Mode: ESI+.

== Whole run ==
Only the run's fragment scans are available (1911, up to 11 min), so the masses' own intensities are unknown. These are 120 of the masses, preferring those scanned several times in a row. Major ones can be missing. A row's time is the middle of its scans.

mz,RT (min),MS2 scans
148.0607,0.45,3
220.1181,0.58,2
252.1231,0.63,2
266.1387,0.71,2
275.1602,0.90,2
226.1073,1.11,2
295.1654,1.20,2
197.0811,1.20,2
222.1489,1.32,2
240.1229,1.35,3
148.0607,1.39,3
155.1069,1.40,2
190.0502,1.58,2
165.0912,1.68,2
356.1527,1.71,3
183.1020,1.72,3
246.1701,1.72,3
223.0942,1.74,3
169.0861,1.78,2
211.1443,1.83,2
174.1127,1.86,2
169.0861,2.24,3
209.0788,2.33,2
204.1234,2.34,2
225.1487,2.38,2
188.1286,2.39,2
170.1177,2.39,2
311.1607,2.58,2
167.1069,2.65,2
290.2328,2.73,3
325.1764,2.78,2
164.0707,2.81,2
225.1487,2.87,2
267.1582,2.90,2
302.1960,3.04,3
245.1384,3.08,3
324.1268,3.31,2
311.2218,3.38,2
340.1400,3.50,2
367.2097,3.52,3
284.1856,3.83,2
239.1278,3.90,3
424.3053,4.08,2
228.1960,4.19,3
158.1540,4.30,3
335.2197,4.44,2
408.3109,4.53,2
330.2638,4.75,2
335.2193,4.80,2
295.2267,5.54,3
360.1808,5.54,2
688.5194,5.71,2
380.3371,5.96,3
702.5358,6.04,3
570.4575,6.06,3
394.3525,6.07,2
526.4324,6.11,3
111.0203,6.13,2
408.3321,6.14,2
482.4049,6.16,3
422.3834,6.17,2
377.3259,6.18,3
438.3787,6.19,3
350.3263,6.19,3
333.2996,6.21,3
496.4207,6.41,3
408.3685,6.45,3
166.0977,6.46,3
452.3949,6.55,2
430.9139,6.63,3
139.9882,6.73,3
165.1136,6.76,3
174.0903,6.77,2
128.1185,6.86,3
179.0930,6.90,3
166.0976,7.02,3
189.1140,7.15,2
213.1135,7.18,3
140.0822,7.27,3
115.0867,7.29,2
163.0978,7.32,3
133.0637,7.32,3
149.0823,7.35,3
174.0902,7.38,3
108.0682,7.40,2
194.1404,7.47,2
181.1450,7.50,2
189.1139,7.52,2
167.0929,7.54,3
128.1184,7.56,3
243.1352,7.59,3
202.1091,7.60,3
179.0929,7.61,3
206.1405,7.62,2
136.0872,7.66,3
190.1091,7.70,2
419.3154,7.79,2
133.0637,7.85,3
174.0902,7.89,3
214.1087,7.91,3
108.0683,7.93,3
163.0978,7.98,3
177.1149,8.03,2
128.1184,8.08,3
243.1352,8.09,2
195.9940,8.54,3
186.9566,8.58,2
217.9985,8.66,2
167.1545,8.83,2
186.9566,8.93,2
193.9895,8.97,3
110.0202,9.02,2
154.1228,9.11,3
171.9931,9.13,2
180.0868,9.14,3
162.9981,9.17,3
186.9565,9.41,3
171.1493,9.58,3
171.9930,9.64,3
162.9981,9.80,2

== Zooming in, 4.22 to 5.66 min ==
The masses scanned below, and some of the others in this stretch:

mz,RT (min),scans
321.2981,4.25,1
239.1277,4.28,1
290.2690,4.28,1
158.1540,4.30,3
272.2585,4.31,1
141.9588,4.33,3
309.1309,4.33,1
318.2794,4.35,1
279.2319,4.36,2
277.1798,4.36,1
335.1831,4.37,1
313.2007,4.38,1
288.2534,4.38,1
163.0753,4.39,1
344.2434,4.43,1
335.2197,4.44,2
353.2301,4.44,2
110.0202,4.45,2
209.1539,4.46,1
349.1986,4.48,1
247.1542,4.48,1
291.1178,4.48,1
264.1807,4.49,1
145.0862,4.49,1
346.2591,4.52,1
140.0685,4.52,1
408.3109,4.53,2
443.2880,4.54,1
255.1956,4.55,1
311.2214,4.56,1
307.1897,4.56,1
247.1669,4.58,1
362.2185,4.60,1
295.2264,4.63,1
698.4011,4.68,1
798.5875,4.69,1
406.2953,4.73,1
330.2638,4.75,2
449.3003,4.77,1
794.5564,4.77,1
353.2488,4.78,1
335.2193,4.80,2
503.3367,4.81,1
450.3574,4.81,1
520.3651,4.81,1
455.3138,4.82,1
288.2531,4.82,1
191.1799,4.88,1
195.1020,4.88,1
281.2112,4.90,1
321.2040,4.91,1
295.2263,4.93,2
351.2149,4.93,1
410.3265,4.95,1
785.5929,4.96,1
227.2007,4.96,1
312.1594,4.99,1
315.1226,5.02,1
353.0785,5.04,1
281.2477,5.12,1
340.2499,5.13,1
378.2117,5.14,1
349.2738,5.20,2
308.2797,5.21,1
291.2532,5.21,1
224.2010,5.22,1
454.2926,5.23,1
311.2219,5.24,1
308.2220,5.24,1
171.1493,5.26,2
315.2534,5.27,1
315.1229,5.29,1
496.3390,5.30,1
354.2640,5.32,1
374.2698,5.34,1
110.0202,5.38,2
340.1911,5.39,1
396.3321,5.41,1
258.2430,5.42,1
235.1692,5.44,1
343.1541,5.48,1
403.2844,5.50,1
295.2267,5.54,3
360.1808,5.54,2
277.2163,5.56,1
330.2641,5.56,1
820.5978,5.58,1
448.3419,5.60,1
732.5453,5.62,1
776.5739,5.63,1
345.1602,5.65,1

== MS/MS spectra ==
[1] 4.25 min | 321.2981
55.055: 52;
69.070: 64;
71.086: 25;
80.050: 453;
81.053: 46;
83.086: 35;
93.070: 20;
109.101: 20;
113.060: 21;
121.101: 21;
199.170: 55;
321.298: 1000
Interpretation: Likely formula C21H38NO ([M]+, ion C21H38NO+). (p = 0.77) Class: Pyridines and derivatives. The selected precursor is its M+1 isotope peak.

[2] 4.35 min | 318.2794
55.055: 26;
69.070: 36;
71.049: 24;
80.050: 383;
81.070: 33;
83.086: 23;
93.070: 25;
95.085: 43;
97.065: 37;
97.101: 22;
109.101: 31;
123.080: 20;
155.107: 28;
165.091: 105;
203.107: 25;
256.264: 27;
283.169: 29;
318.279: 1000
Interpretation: Best ion formula, uncertain: C21H36NO+. (p = 0.78).
Peak formulas, by exact mass:
- 55.055 C4H7+
- 69.070 C5H9+
- 71.049 C4H7O+
- 80.050 C5H6N+
- 81.070 C6H9+
- 83.086 C6H11+
- 93.070 C7H9+
- 95.085 C7H11+
- 97.065 C6H9O+
- 97.101 C7H13+
- 109.101 C8H13+
- 123.080 C8H11O+
- 318.279 C21H36NO+ precursor
Structure candidates for C21H36NO [M]+, most likely first:
- CC(=O)CCCCCCCCCCCCCC[n+]1ccccc1 (in silico) 0.06
- 16-pyridin-1-ium-1-ylhexadecanal, O=CCCCCCCCCCCCCCCC[n+]1ccccc1 0.05
- something else 0.89

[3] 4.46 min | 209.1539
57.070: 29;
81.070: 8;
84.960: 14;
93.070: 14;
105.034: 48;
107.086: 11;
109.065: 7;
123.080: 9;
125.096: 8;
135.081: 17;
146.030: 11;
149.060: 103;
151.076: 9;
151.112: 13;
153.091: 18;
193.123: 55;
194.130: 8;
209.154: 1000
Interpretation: Best ion formula, uncertain: C13H21O2+. (p = 0.67).
Peak formulas, by exact mass:
- 57.070 C4H9+
- 81.070 C6H9+
- 93.070 C7H9+
- 105.034 C7H5O+
- 107.086 C8H11+
- 109.065 C7H9O+
- 123.080 C8H11O+ (C5H10O lost)
- 125.096 C8H13O+ (C5H8O lost)
- 135.081 C9H11O+ (C4H10O lost)
- 151.076 C9H11O2+ (C4H10 lost)
- 151.112 C10H15O+ (C3H6O lost)
- 153.091 C9H13O2+ (C4H8 lost)
- 193.123 C12H17O2+ (CH4 lost)
- 209.154 C13H21O2+ precursor

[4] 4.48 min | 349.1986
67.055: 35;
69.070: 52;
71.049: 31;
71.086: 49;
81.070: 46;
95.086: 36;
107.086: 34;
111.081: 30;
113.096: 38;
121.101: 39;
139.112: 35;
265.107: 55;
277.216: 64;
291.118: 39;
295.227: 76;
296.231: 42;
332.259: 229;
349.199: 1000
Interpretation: Likely formula C18H30O5 ([M+Na]+, ion C18H30NaO5+). A better scan would help confirm this. (p = 0.80).
Peak formulas, by exact mass:
- 67.055 C5H7+
- 69.070 C5H9+
- 71.049 C4H7O+
- 71.086 C5H11+
- 81.070 C6H9+
- 95.086 C7H11+
- 107.086 C8H11+
- 111.081 C7H11O+
- 113.096 C7H13O+
- 121.101 C9H13+
- 139.112 C9H15O+
- 349.199 C18H30NaO5+ precursor

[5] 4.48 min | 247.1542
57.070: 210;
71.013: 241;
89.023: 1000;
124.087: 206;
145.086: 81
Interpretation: [M+H]+ of C12H22O5; best candidate, uncertain: dibutyl (s)-malate, CCCCOC(=O)CC(O)C(=O)OCCCC. (p = 0.67). Class: Hydroxy acids and derivatives.
Peak formulas, by exact mass:
- 57.070 C4H9+
- 71.013 C3H3O2+
- 89.023 C3H5O3+
- 145.086 C7H13O3+
Structure candidates for C12H22O5 [M+H]+, most likely first:
- dibutyl (s)-malate, CCCCOC(=O)CC(O)C(=O)OCCCC 0.67
- something else 0.33

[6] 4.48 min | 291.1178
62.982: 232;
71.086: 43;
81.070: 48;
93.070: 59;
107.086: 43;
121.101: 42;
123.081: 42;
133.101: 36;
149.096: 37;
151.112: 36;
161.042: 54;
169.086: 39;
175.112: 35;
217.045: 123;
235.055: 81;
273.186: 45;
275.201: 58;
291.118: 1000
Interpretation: Appears at about the same time as scan 5, and together they fit one molecule, C12H22O5, as [M+H]+ there and [M+2Na-H]+ here. Going by this scan only: Losses from the precursor: C4H8 to 235.055. Low-mass fragments fit 151.112 C10H15O+, 133.101 C10H13+, 123.081 C8H11O+, 121.101 C9H13+, 107.086 C8H11+, 93.070 C7H9+, 81.070 C6H9+, 71.086 C5H11+. No confident formula. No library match.

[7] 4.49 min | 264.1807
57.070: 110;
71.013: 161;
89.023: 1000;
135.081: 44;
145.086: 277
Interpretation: Appears at about the same time as scan 5, and the two masses fit one molecule, C12H22O5, as [M+H]+ there and [M+NH4]+ here. Likely dibutyl (s)-malate, CCCCOC(=O)CC(O)C(=O)OCCCC (C12H22O5, [M+NH4]+). (p = 0.73).
Peak formulas, by exact mass:
- 57.070 C4H9+ (piece *CCCC)
- 71.013 C3H3O2+
- 89.023 C3H5O3+
- 135.081 C9H11O+
- 145.086 C7H13O3+
Structure candidates for C12H22O5 [M+NH4]+, most likely first:
- dibutyl (s)-malate, CCCCOC(=O)CC(O)C(=O)OCCCC 0.73
- something else 0.27

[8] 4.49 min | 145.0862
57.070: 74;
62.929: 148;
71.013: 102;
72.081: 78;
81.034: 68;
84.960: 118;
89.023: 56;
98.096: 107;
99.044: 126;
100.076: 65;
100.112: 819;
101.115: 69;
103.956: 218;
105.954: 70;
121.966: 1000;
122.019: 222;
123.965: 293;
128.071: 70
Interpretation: Best ion formula, uncertain: C7H13O3+. This spectrum alone may not be enough to confirm it. Much of the strong signal is not assigned to this ion.

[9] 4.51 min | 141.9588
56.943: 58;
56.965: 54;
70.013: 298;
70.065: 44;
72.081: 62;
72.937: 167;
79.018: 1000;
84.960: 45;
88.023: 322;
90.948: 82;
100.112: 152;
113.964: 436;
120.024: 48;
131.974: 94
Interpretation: Probably not a sample metabolite as such: iron adduct ion, FeC3H4NO2+. A better scan would help confirm this. (p = 0.95)

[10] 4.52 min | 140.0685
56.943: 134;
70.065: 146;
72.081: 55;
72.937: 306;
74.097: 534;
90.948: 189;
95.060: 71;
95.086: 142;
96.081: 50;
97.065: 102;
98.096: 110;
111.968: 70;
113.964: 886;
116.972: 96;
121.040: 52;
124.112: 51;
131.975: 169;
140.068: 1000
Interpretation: Low-mass fragments fit 95.060 C5H7N2+, 72.081 C4H10N+, 70.065 C4H8N+. No confident formula. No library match.

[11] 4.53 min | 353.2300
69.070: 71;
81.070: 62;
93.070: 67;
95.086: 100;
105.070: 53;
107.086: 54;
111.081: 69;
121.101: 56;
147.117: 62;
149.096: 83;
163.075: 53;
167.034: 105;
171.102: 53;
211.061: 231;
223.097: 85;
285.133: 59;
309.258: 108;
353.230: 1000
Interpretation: Best ion formula, uncertain: C18H34NaO5+. This ion alone may not settle the call. (p = 0.65).
Peak formulas, by exact mass:
- 69.070 C5H9+
- 81.070 C6H9+
- 93.070 C7H9+
- 95.086 C7H11+
- 105.070 C8H9+
- 107.086 C8H11+
- 111.081 C7H11O+
- 121.101 C9H13+
- 147.117 C11H15+
- 149.096 C10H13O+
- 163.075 C10H11O2+
- 171.102 C9H15O3+
- 353.230 C18H34NaO5+ precursor

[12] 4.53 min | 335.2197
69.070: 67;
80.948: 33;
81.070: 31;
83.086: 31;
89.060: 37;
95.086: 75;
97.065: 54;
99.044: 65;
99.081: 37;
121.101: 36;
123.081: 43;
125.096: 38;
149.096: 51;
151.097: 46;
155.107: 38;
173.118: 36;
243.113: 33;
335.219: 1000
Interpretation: Best ion formula, uncertain: C18H32NaO4+. A better scan would help confirm this. (p = 0.86).
Peak formulas, by exact mass:
- 69.070 C5H9+
- 81.070 C6H9+
- 83.086 C6H11+
- 95.086 C7H11+
- 97.065 C6H9O+
- 99.044 C5H7O2+
- 99.081 C6H11O+
- 121.101 C9H13+
- 123.081 C8H11O+
- 125.096 C8H13O+
- 149.096 C10H13O+
- 151.097 C6H15O4+
- 155.107 C9H15O2+
- 173.118 C9H17O3+
- 335.219 C18H32NaO4+ precursor

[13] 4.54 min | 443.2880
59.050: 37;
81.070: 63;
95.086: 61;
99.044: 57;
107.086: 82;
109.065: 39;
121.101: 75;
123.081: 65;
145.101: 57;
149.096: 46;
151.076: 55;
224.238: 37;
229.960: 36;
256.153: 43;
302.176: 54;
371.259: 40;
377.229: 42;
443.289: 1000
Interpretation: Likely formula C24H40N2O4 ([M+Na]+, ion C24H40N2NaO4+). This ion alone may not settle the call. (p = 0.74).
Peak formulas, by exact mass:
- 59.050 C3H7O+
- 81.070 C6H9+
- 95.086 C7H11+
- 99.044 C5H7O2+
- 107.086 C8H11+
- 109.065 C7H9O+
- 121.101 C9H13+
- 123.081 C8H11O+
- 145.101 C11H13+
- 149.096 C10H13O+
- 151.076 C9H11O2+
- 224.238 C15H30N+
- 256.153 C11H23NNaO4+
- 302.176 C18H24NO3+
- 371.259 C24H35O3+
- 443.289 C24H40N2NaO4+ precursor

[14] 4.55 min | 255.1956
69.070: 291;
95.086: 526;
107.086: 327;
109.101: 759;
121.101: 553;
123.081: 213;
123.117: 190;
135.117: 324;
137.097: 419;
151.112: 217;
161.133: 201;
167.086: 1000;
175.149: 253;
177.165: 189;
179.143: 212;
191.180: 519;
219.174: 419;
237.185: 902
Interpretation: Likely formula C15H26O3 ([M+H]+, ion C15H27O3+). (p = 0.89).
Peak formulas, by exact mass:
- 69.070 C5H9+
- 95.086 C7H11+
- 107.086 C8H11+
- 109.101 C8H13+
- 121.101 C9H13+
- 123.081 C8H11O+
- 123.117 C9H15+
- 135.117 C10H15+
- 137.097 C9H13O+
- 151.112 C10H15O+
- 161.133 C12H17+
- 175.149 C13H19+
- 177.165 C13H21+ (C2H6O3 lost)
- 179.143 C12H19O+ (C3H8O2 lost)
- 191.180 C14H23+ (CH2O2 + H2O lost)
- 219.174 C15H23O+ (2 H2O lost)
- 237.185 C15H25O2+ (H2O lost)

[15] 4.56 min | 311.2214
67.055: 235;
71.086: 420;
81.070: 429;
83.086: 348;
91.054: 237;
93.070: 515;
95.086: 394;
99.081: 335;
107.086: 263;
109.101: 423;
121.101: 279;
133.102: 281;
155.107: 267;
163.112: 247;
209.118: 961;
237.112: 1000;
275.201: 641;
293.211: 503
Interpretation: Composition C18H31O4+; not identified further. (p = 1.00). Class: Fatty Acyls.
Peak formulas, by exact mass:
- 67.055 C5H7+
- 71.086 C5H11+
- 81.070 C6H9+
- 83.086 C6H11+
- 91.054 C7H7+
- 93.070 C7H9+
- 95.086 C7H11+
- 99.081 C6H11O+
- 107.086 C8H11+
- 109.101 C8H13+
- 121.101 C9H13+
- 133.102 C10H13+
- 155.107 C9H15O2+
- 163.112 C11H15O+
- 209.118 C12H17O3+
- 275.201 C18H27O2+ (2 H2O lost)
- 293.211 C18H29O3+ (H2O lost)

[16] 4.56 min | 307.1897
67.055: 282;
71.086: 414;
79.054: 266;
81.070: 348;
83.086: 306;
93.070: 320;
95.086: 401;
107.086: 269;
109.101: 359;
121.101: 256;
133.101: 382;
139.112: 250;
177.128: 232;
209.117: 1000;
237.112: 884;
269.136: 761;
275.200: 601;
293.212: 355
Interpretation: Best ion formula, uncertain: C18H27O4+. (p = 0.72).
Peak formulas, by exact mass:
- 67.055 C5H7+
- 71.086 C5H11+
- 79.054 C6H7+
- 81.070 C6H9+
- 83.086 C6H11+
- 93.070 C7H9+
- 95.086 C7H11+
- 107.086 C8H11+
- 109.101 C8H13+
- 121.101 C9H13+
- 133.101 C10H13+
- 139.112 C9H15O+
- 177.128 C12H17O+
- 209.117 C12H17O3+ (C6H10O lost)
- 237.112 C13H17O4+ (C5H10 lost)

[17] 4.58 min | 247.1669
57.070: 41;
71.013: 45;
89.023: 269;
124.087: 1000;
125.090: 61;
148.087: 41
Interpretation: Composition C14H24NaO2+; not identified further. This ion alone may not settle the call.

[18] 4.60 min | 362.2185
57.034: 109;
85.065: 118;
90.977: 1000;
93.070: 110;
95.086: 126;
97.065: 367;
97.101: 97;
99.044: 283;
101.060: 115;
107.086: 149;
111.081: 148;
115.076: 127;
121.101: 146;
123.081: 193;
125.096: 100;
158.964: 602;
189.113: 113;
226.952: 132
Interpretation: Likely formula C17H28O7 ([M+NH4]+, ion C17H32NO7+). (p = 0.71).
Peak formulas, by exact mass:
- 57.034 C3H5O+
- 85.065 C5H9O+
- 93.070 C7H9+
- 95.086 C7H11+
- 97.065 C6H9O+
- 97.101 C7H13+
- 99.044 C5H7O2+
- 101.060 C5H9O2+
- 107.086 C8H11+
- 111.081 C7H11O+
- 115.076 C6H11O2+
- 121.101 C9H13+
- 123.081 C8H11O+
- 125.096 C8H13O+
- 189.113 C9H17O4+

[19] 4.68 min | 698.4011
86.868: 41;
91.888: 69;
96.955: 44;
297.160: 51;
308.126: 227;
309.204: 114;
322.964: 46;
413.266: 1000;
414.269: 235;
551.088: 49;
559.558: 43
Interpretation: Candidate ion formulas, none certain: C38H56N3O9+, score 0.10. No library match.

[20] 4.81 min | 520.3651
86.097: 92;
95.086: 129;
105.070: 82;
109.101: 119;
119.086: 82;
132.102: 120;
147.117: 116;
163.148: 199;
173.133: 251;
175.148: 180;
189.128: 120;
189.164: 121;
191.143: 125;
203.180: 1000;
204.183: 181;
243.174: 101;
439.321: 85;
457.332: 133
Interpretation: Best ion formula, uncertain: C30H50NO6+. This ion alone may not settle the call. (p = 0.52).
Peak formulas, by exact mass:
- 95.086 C7H11+
- 105.070 C8H9+
- 109.101 C8H13+
- 119.086 C9H11+
- 147.117 C11H15+
- 163.148 C12H19+
- 173.133 C13H17+
- 175.148 C13H19+
- 189.128 C13H17O+
- 189.164 C14H21+
- 191.143 C13H19O+
- 203.180 C15H23+
- 243.174 C17H23O+
- 439.321 C29H43O3+
- 457.332 C29H45O4+ (CH5NO2 lost)

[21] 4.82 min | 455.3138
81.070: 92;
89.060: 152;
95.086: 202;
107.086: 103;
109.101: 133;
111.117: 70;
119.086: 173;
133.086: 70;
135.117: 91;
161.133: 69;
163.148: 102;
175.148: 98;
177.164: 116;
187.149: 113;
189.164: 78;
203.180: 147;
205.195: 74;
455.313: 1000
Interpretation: Low-mass fragments fit 163.148 C12H19+, 161.133 C12H17+, 135.117 C10H15+, 133.086 C6H13O3+, 119.086 C9H11+, 111.117 C8H15+, 109.101 C8H13+, 107.086 C8H11+, 95.086 C7H11+, 89.060 C4H9O2+, 81.070 C6H9+. Candidate ion formulas, none certain: C22H48O7P+, score 0.15. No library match. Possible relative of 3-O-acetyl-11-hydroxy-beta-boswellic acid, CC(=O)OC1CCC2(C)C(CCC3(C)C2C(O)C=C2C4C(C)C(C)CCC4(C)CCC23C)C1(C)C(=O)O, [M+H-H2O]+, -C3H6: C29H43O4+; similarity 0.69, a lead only.

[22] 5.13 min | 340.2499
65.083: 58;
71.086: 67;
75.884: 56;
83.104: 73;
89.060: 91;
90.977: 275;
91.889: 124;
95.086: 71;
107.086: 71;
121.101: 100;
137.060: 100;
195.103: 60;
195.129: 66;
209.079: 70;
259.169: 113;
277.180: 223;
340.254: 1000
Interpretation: Low-mass fragments fit 121.101 C9H13+, 107.086 C8H11+, 95.086 C7H11+, 89.060 C4H9O2+, 71.086 C5H11+. No confident formula. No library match.

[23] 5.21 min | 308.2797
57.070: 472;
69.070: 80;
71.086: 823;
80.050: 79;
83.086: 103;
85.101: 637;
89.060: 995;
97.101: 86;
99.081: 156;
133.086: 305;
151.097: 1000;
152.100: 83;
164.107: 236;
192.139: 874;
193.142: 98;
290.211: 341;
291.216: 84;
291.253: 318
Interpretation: Likely formula C16H34O4 ([M+NH4]+, ion C16H38NO4+). (p = 0.93). Class: Organooxygen compounds.
Peak formulas, by exact mass:
- 57.070 C4H9+
- 69.070 C5H9+
- 71.086 C5H11+
- 83.086 C6H11+
- 85.101 C6H13+
- 97.101 C7H13+
- 99.081 C6H11O+
- 151.097 C6H15O4+
- 291.253 C16H35O4+ (NH3 lost)
Structure candidates for C16H34O4 [M+NH4]+, most likely first:
- 2-[2-(2-decoxyethoxy)ethoxy]ethanol, CCCCCCCCCCOCCOCCOCCO 0.32
- 2-[2-[2-(7-methylnonoxy)ethoxy]ethoxy]ethanol, CCC(C)CCCCCCOCCOCCOCCO 0.06
- 2-[2-[2-(8-methylnonoxy)ethoxy]ethoxy]ethanol, CC(C)CCCCCCCOCCOCCOCCO 0.05
- 2-[2-[2-(3-methylnonoxy)ethoxy]ethoxy]ethanol, CCCCCCC(C)CCOCCOCCOCCO 0.04
- 2-[2-[2-(2-methylnonoxy)ethoxy]ethoxy]ethanol, CCCCCCCC(C)COCCOCCOCCO 0.03
- something else 0.50

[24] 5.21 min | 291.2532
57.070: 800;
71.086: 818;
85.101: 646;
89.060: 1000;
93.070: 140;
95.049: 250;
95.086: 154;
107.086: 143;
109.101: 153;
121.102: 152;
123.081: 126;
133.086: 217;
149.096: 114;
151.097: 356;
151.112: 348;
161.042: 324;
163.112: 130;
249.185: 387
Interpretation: Elutes with scan 23, and the two masses fit one molecule, C16H34O4, as [M+NH4]+ there and [M+H]+ here. Tentatively 2-[2-(2-decoxyethoxy)ethoxy]ethanol, CCCCCCCCCCOCCOCCOCCO or a related isomer (C16H34O4, [M+H]+). (p = 0.51). Class: Organooxygen compounds.
Peak formulas, by exact mass:
- 57.070 C4H9+
- 71.086 C5H11+
- 85.101 C6H13+
- 93.070 C7H9+
- 95.049 C6H7O+
- 95.086 C7H11+
- 107.086 C8H11+
- 109.101 C8H13+
- 121.102 C9H13+
- 123.081 C8H11O+
- 151.097 C6H15O4+
- 151.112 C10H15O+
Structure candidates for C16H34O4 [M+H]+, most likely first:
- 2-[2-(2-decoxyethoxy)ethoxy]ethanol, CCCCCCCCCCOCCOCCOCCO 0.43
- something else 0.57

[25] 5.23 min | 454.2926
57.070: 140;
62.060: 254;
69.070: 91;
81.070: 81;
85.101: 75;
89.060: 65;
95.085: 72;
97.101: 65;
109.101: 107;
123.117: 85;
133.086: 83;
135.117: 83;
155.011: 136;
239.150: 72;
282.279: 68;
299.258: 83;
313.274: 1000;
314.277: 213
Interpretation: Lipid: LPE 16:0 (C21H44NO7P, [M+H]+). The spectrum gives chain length, not branching or attachment site.
Peak formulas, by exact mass:
- 57.070 C4H9+
- 62.060 C2H8NO+
- 69.070 C5H9+
- 81.070 C6H9+
- 85.101 C6H13+
- 89.060 C4H9O2+
- 95.085 C7H11+
- 97.101 C7H13+
- 109.101 C8H13+
- 123.117 C9H15+
- 133.086 C6H13O3+
- 135.117 C10H15+
- 155.011 C3H8O5P+
- 282.279 C18H36NO+
- 299.258 C18H35O3+
- 313.274 C19H37O3+

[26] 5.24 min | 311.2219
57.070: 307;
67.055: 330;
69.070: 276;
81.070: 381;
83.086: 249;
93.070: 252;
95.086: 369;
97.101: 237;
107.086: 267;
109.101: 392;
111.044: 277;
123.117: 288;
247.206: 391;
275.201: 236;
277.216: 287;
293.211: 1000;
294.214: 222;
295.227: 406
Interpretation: Composition C18H31O4+; not identified further. (p = 0.99).
Peak formulas, by exact mass:
- 57.070 C4H9+
- 67.055 C5H7+
- 69.070 C5H9+
- 81.070 C6H9+
- 83.086 C6H11+
- 93.070 C7H9+
- 95.086 C7H11+
- 97.101 C7H13+
- 107.086 C8H11+
- 109.101 C8H13+
- 111.044 C6H7O2+
- 123.117 C9H15+
- 247.206 C17H27O+ (CH2O2 + H2O lost)
- 275.201 C18H27O2+ (2 H2O lost)
- 293.211 C18H29O3+ (H2O lost)

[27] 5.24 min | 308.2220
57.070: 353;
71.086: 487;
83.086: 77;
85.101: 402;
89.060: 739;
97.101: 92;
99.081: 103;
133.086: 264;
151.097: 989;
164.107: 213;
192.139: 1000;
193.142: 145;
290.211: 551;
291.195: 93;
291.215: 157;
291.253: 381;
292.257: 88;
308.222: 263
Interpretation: Composition C18H30NO3+; not identified further. (p = 0.99).
Peak formulas, by exact mass:
- 57.070 C4H9+
- 71.086 C5H11+
- 83.086 C6H11+
- 85.101 C6H13+
- 97.101 C7H13+
- 99.081 C6H11O+
- 164.107 C10H14NO+
- 192.139 C12H18NO+
- 290.211 C18H28NO2+ (H2O lost)
- 291.195 C18H27O3+ (NH3 lost)
- 308.222 C18H30NO3+ precursor

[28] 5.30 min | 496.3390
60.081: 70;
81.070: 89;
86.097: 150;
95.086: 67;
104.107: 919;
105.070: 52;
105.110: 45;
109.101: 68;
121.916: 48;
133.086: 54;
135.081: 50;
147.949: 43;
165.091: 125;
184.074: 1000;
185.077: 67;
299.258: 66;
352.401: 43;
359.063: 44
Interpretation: Fragments are those of a lysophosphatidylcholine. Mass fits LPC 16:0, C24H50NO7P, as [M+H]+.
Peak formulas, by exact mass:
- 60.081 C3H10N+
- 81.070 C6H9+
- 86.097 C5H12N+
- 95.086 C7H11+
- 104.107 C5H14NO+
- 105.070 C8H9+
- 109.101 C8H13+
- 135.081 C9H11O+
- 165.091 C10H13O2+
- 184.074 C5H15NO4P+
- 299.258 C18H35O3+

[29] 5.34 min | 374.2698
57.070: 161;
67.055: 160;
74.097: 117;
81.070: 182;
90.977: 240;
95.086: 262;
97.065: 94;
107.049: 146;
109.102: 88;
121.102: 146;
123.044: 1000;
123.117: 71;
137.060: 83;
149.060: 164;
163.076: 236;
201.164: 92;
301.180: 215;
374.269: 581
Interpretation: Likely formula C23H35NO3 ([M+H]+, ion C23H36NO3+). (p = 0.95). Class: Phenols.
Peak formulas, by exact mass:
- 57.070 C4H9+
- 67.055 C5H7+
- 74.097 C4H12N+
- 81.070 C6H9+
- 95.086 C7H11+
- 97.065 C6H9O+
- 107.049 C7H7O+
- 109.102 C8H13+
- 121.102 C9H13+
- 123.044 C7H7O2+
- 123.117 C9H15+
- 137.060 C8H9O2+
- 149.060 C9H9O2+
- 163.076 C10H11O2+
- 201.164 C15H21+
- 301.180 C19H25O3+ (C4H11N lost)
- 374.269 C23H36NO3+ precursor
Structure candidates for C23H35NO3 [M+H]+, most likely first:
- CC(C)CNC(=O)C=CC=CCCCCCCCCc1ccc(O)c(O)c1 (in silico) 0.20
- something else 0.80

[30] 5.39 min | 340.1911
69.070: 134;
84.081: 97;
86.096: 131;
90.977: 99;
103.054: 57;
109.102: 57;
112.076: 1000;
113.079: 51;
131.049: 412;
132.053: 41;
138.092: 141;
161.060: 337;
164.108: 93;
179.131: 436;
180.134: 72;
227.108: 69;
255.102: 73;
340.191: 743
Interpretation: Composition C21H26NO3+; not identified further. (p = 0.99). Class: Benzodioxoles.
Peak formulas, by exact mass:
- 69.070 C5H9+
- 84.081 C5H10N+
- 86.096 C5H12N+
- 103.054 C8H7+
- 109.102 C8H13+
- 112.076 C6H10NO+
- 131.049 C9H7O+
- 138.092 C8H12NO+
- 161.060 C10H9O2+
- 164.108 C10H14NO+
- 179.131 C11H17NO+•
- 227.108 C15H15O2+
- 255.102 C16H15O3+ (C5H11N lost)
- 340.191 C21H26NO3+ precursor

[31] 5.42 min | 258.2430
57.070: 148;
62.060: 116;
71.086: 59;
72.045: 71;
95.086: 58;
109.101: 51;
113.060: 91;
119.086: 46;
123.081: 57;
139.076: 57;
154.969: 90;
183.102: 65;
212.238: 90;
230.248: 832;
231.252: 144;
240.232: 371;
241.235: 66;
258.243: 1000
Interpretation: Likely formula C15H31NO2 ([M+H]+, ion C15H32NO2+). (p = 0.90).
Peak formulas, by exact mass:
- 57.070 C4H9+
- 62.060 C2H8NO+
- 71.086 C5H11+
- 72.045 C3H6NO+
- 95.086 C7H11+
- 109.101 C8H13+
- 113.060 C6H9O2+
- 119.086 C9H11+
- 123.081 C8H11O+
- 212.238 C14H30N+ (CH2O2 lost)
- 230.248 C14H32NO+ (CO lost)
- 240.232 C15H30NO+ (H2O lost)
- 258.243 C15H32NO2+ precursor
Structure candidates for C15H31NO2 [M+H]+, most likely first:
- CCCCCCCCCCCCN(C=O)CCO (in silico) 0.20
- something else 0.80

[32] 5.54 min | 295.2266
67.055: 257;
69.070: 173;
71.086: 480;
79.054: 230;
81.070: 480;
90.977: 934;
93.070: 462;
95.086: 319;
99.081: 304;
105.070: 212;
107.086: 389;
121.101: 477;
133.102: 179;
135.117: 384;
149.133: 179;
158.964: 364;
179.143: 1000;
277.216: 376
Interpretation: Likely formula C18H30O3 ([M+H]+, ion C18H31O3+). (p = 0.82).
Peak formulas, by exact mass:
- 67.055 C5H7+
- 69.070 C5H9+
- 71.086 C5H11+
- 79.054 C6H7+
- 81.070 C6H9+
- 93.070 C7H9+
- 95.086 C7H11+
- 99.081 C6H11O+
- 105.070 C8H9+
- 107.086 C8H11+
- 121.101 C9H13+
- 133.102 C10H13+
- 135.117 C10H15+
- 149.133 C11H17+
- 179.143 C12H19O+
- 277.216 C18H29O2+ (H2O lost)

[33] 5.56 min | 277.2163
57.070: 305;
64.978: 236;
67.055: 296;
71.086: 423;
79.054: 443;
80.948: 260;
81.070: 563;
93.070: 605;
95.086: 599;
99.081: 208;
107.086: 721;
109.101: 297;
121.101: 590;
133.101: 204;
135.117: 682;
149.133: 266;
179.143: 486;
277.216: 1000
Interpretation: Appears at about the same time as scan 32, and the two masses fit one molecule, C18H30O3, as [M+H]+ there and [M+H-H2O]+ here. So this ion is probably C18H29O2+.
Peak formulas, by exact mass:
- 57.070 C4H9+
- 67.055 C5H7+
- 71.086 C5H11+
- 79.054 C6H7+
- 81.070 C6H9+
- 93.070 C7H9+
- 95.086 C7H11+
- 99.081 C6H11O+
- 107.086 C8H11+
- 109.101 C8H13+
- 121.101 C9H13+
- 133.101 C10H13+
- 135.117 C10H15+
- 149.133 C11H17+
- 179.143 C12H19O+ (C6H10O lost)
- 277.216 C18H29O2+ precursor

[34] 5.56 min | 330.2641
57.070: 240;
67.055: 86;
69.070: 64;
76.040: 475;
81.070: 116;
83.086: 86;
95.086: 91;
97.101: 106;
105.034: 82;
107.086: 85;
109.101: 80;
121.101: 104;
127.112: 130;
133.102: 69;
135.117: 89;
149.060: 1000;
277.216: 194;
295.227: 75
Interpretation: Composition C18H36NO4+; not identified further. (p = 0.99).
Peak formulas, by exact mass:
- 57.070 C4H9+
- 67.055 C5H7+
- 69.070 C5H9+
- 76.040 C2H6NO2+
- 81.070 C6H9+
- 83.086 C6H11+
- 95.086 C7H11+
- 97.101 C7H13+
- 105.034 C7H5O+
- 107.086 C8H11+
- 109.101 C8H13+
- 121.101 C9H13+
- 127.112 C8H15O+
- 133.102 C10H13+
- 135.117 C10H15+
- 149.060 C9H9O2+
- 277.216 C18H29O2+ (2 H2O + NH3 lost)
- 295.227 C18H31O3+ (H2O + NH3 lost)

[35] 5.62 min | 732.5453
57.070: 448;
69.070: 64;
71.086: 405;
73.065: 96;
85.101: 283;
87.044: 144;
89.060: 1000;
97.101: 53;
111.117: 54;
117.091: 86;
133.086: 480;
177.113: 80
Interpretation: Likely formula C36H74O13 ([M+NH4]+, ion C36H78NO13+). (p = 0.91). Class: Organooxygen compounds.
Peak formulas, by exact mass:
- 57.070 C4H9+
- 69.070 C5H9+
- 71.086 C5H11+
- 73.065 C4H9O+
- 85.101 C6H13+
- 87.044 C4H7O2+
- 89.060 C4H9O2+
- 97.101 C7H13+
- 111.117 C8H15+
- 117.091 C6H13O2+
- 133.086 C6H13O3+
- 177.113 C8H17O4+
Structure candidates for C36H74O13 [M+NH4]+, most likely first:
- CCCCCCCCCCCCOCCOCCOCCOCCOCCOCCOCCOCCOCCOCCOCCOCCO 0.46
- something else 0.54

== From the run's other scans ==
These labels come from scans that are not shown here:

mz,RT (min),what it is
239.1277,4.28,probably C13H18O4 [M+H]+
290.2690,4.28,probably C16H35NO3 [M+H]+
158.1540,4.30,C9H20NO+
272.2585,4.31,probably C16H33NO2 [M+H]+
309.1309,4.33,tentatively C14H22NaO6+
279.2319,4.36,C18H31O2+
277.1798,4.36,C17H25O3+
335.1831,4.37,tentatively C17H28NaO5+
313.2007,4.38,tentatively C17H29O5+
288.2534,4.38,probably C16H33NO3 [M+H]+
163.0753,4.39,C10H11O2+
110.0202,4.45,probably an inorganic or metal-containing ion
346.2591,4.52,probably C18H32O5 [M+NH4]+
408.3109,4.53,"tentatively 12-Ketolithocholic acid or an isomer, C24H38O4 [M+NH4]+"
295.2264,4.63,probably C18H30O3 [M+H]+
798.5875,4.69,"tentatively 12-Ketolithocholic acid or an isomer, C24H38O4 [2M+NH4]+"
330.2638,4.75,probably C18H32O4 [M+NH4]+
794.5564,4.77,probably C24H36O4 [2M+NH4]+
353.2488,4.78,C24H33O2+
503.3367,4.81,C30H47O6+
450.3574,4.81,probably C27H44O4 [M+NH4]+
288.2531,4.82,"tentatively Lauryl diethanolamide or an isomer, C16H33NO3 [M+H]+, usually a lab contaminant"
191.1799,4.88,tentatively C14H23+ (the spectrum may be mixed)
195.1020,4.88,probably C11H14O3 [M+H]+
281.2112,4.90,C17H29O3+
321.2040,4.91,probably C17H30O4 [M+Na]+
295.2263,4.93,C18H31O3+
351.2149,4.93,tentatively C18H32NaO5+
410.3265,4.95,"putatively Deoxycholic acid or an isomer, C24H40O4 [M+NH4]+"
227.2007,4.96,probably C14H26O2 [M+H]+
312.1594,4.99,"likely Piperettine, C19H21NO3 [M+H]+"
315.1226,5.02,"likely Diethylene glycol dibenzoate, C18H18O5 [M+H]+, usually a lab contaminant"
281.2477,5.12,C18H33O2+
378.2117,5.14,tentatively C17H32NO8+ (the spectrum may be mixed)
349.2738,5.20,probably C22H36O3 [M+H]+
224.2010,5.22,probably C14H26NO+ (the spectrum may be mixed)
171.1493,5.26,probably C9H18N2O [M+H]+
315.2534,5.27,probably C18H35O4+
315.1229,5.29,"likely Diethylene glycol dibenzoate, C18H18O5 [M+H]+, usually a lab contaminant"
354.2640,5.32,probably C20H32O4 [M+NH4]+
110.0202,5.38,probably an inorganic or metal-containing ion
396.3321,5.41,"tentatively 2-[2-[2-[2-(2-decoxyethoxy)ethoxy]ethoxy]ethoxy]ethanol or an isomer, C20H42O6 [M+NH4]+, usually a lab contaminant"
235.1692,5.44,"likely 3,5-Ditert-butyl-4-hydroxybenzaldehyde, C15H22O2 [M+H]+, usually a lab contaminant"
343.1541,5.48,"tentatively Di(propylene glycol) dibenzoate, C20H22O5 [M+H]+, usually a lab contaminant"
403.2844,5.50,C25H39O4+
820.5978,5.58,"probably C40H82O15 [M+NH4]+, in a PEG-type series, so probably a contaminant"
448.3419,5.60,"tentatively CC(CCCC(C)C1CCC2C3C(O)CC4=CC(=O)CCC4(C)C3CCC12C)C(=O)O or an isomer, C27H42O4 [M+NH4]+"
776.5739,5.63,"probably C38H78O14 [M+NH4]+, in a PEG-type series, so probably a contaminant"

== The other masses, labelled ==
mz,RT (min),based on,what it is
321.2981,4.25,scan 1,perhaps an isotope peak of C21H38NO+
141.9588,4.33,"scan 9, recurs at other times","probably an iron adduct ion (perhaps background, or a peak's tail)"
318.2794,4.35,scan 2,tentatively C21H36NO+
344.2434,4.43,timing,probably [M+NH4]+ of the molecule that gives 349.1986 (C18H30O5)
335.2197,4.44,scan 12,tentatively C18H32NaO4+
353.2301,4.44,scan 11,tentatively C18H34NaO5+
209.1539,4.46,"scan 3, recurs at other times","tentatively C13H21O2+ (perhaps background, or a peak's tail)"
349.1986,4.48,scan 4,probably C18H30O5 [M+Na]+
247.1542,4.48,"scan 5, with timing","probably [M+H]+ of the molecule that gives 264.1807 (likely dibutyl (s)-malate), usually a lab contaminant"
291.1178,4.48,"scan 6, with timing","probably [M+2Na-H]+ of the molecule that gives 264.1807 (likely dibutyl (s)-malate), usually a lab contaminant"
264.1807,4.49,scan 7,"likely dibutyl (s)-malate, C12H22O5 [M+NH4]+, usually a lab contaminant"
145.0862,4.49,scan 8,tentatively C7H13O3+ (the spectrum may be mixed)
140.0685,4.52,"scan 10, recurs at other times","unlabelled (perhaps background, or a peak's tail)"
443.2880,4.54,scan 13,probably C24H40N2O4 [M+Na]+
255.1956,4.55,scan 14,probably C15H26O3 [M+H]+
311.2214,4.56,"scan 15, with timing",probably [M+H-H2O]+ of the molecule that gives 346.2591 (C18H32O5)
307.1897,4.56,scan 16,tentatively C18H27O4+
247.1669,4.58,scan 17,probably C14H24NaO2+
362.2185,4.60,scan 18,probably C17H28O7 [M+NH4]+
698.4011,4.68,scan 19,unlabelled
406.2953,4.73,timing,probably [M+NH4]+ of the molecule that gives 794.5564 (C24H36O4)
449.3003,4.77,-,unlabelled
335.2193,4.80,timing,probably [M+Na]+ of the molecule that gives 330.2638 (C18H32O4)
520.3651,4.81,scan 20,tentatively C30H50NO6+
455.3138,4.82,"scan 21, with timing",probably [M+Na]+ of the molecule that gives 450.3574 (C27H44O4)
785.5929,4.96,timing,probably [2M+H]+ of the molecule that gives 410.3265 (putatively Deoxycholic acid or an isomer)
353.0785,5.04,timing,"probably [M+K]+ of the molecule that gives 315.1226 (likely Diethylene glycol dibenzoate), usually a lab contaminant"
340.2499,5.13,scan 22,unlabelled
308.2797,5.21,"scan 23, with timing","probably [M+NH4]+ of the molecule that gives 291.2532 (tentatively 2-[2-(2-decoxyethoxy)ethoxy]ethanol or an isomer), usually a lab contaminant"
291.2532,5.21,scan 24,"tentatively 2-[2-(2-decoxyethoxy)ethoxy]ethanol or an isomer, C16H34O4 [M+H]+, usually a lab contaminant"
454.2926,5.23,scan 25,"LPE 16:0, C21H44NO7P [M+H]+"
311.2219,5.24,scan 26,C18H31O4+
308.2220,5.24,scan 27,C18H30NO3+
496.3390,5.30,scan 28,"LPC 16:0, C24H50NO7P [M+H]+"
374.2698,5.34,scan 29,probably C23H35NO3 [M+H]+
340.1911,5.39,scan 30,C21H26NO3+
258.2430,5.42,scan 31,probably C15H31NO2 [M+H]+
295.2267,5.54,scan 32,probably C18H30O3 [M+H]+
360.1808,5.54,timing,"probably [M+NH4]+ of the molecule that gives 343.1541 (tentatively Di(propylene glycol) dibenzoate), usually a lab contaminant"
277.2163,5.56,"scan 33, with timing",probably [M+H-H2O]+ of the molecule that gives 295.2267 (C18H30O3)
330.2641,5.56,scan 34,C18H36NO4+
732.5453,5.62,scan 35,"probably C36H74O13 [M+NH4]+, in a PEG-type series, so probably a contaminant"
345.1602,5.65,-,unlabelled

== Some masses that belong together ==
- At 4.48 min, 2 masses probably come from one molecule, C18H30O5: 349.1986 [M+Na]+ and 344.2434 [M+NH4]+.
- At 4.49 min, 3 masses probably come from one molecule, likely dibutyl (s)-malate (C12H22O5), usually a lab contaminant: 264.1807 [M+NH4]+, 247.1542 [M+H]+ and 291.1178 [M+2Na-H]+.
- At 4.52 min, 2 masses probably come from one molecule, C18H32O5: 346.2591 [M+NH4]+ and 311.2214 [M+H-H2O]+.
- At 4.75 min, 2 masses probably come from one molecule, C18H32O4: 330.2638 [M+NH4]+ and 335.2193 [M+Na]+.
- At 4.77 min, 2 masses probably come from one molecule, C24H36O4: 794.5564 [2M+NH4]+ and 406.2953 [M+NH4]+.
- At 4.81 min, 2 masses probably come from one molecule, C27H44O4: 450.3574 [M+NH4]+ and 455.3138 [M+Na]+.
- At 4.95 min, 2 masses probably come from one molecule, putatively Deoxycholic acid or an isomer (C24H40O4): 410.3265 [M+NH4]+ and 785.5929 [2M+H]+.
- At 5.02 min, 2 masses probably come from one molecule, likely Diethylene glycol dibenzoate (C18H18O5), usually a lab contaminant: 315.1226 [M+H]+ and 353.0785 [M+K]+.
- At 5.21 min, 2 masses probably come from one molecule, tentatively 2-[2-(2-decoxyethoxy)ethoxy]ethanol or an isomer (C16H34O4), usually a lab contaminant: 291.2532 [M+H]+ and 308.2797 [M+NH4]+.
- At 5.48 min, 2 masses probably come from one molecule, tentatively Di(propylene glycol) dibenzoate (C20H22O5), usually a lab contaminant: 343.1541 [M+H]+ and 360.1808 [M+NH4]+.
- At 5.54 min, 2 masses probably come from one molecule, C18H30O3: 295.2267 [M+H]+ and 277.2163 [M+H-H2O]+.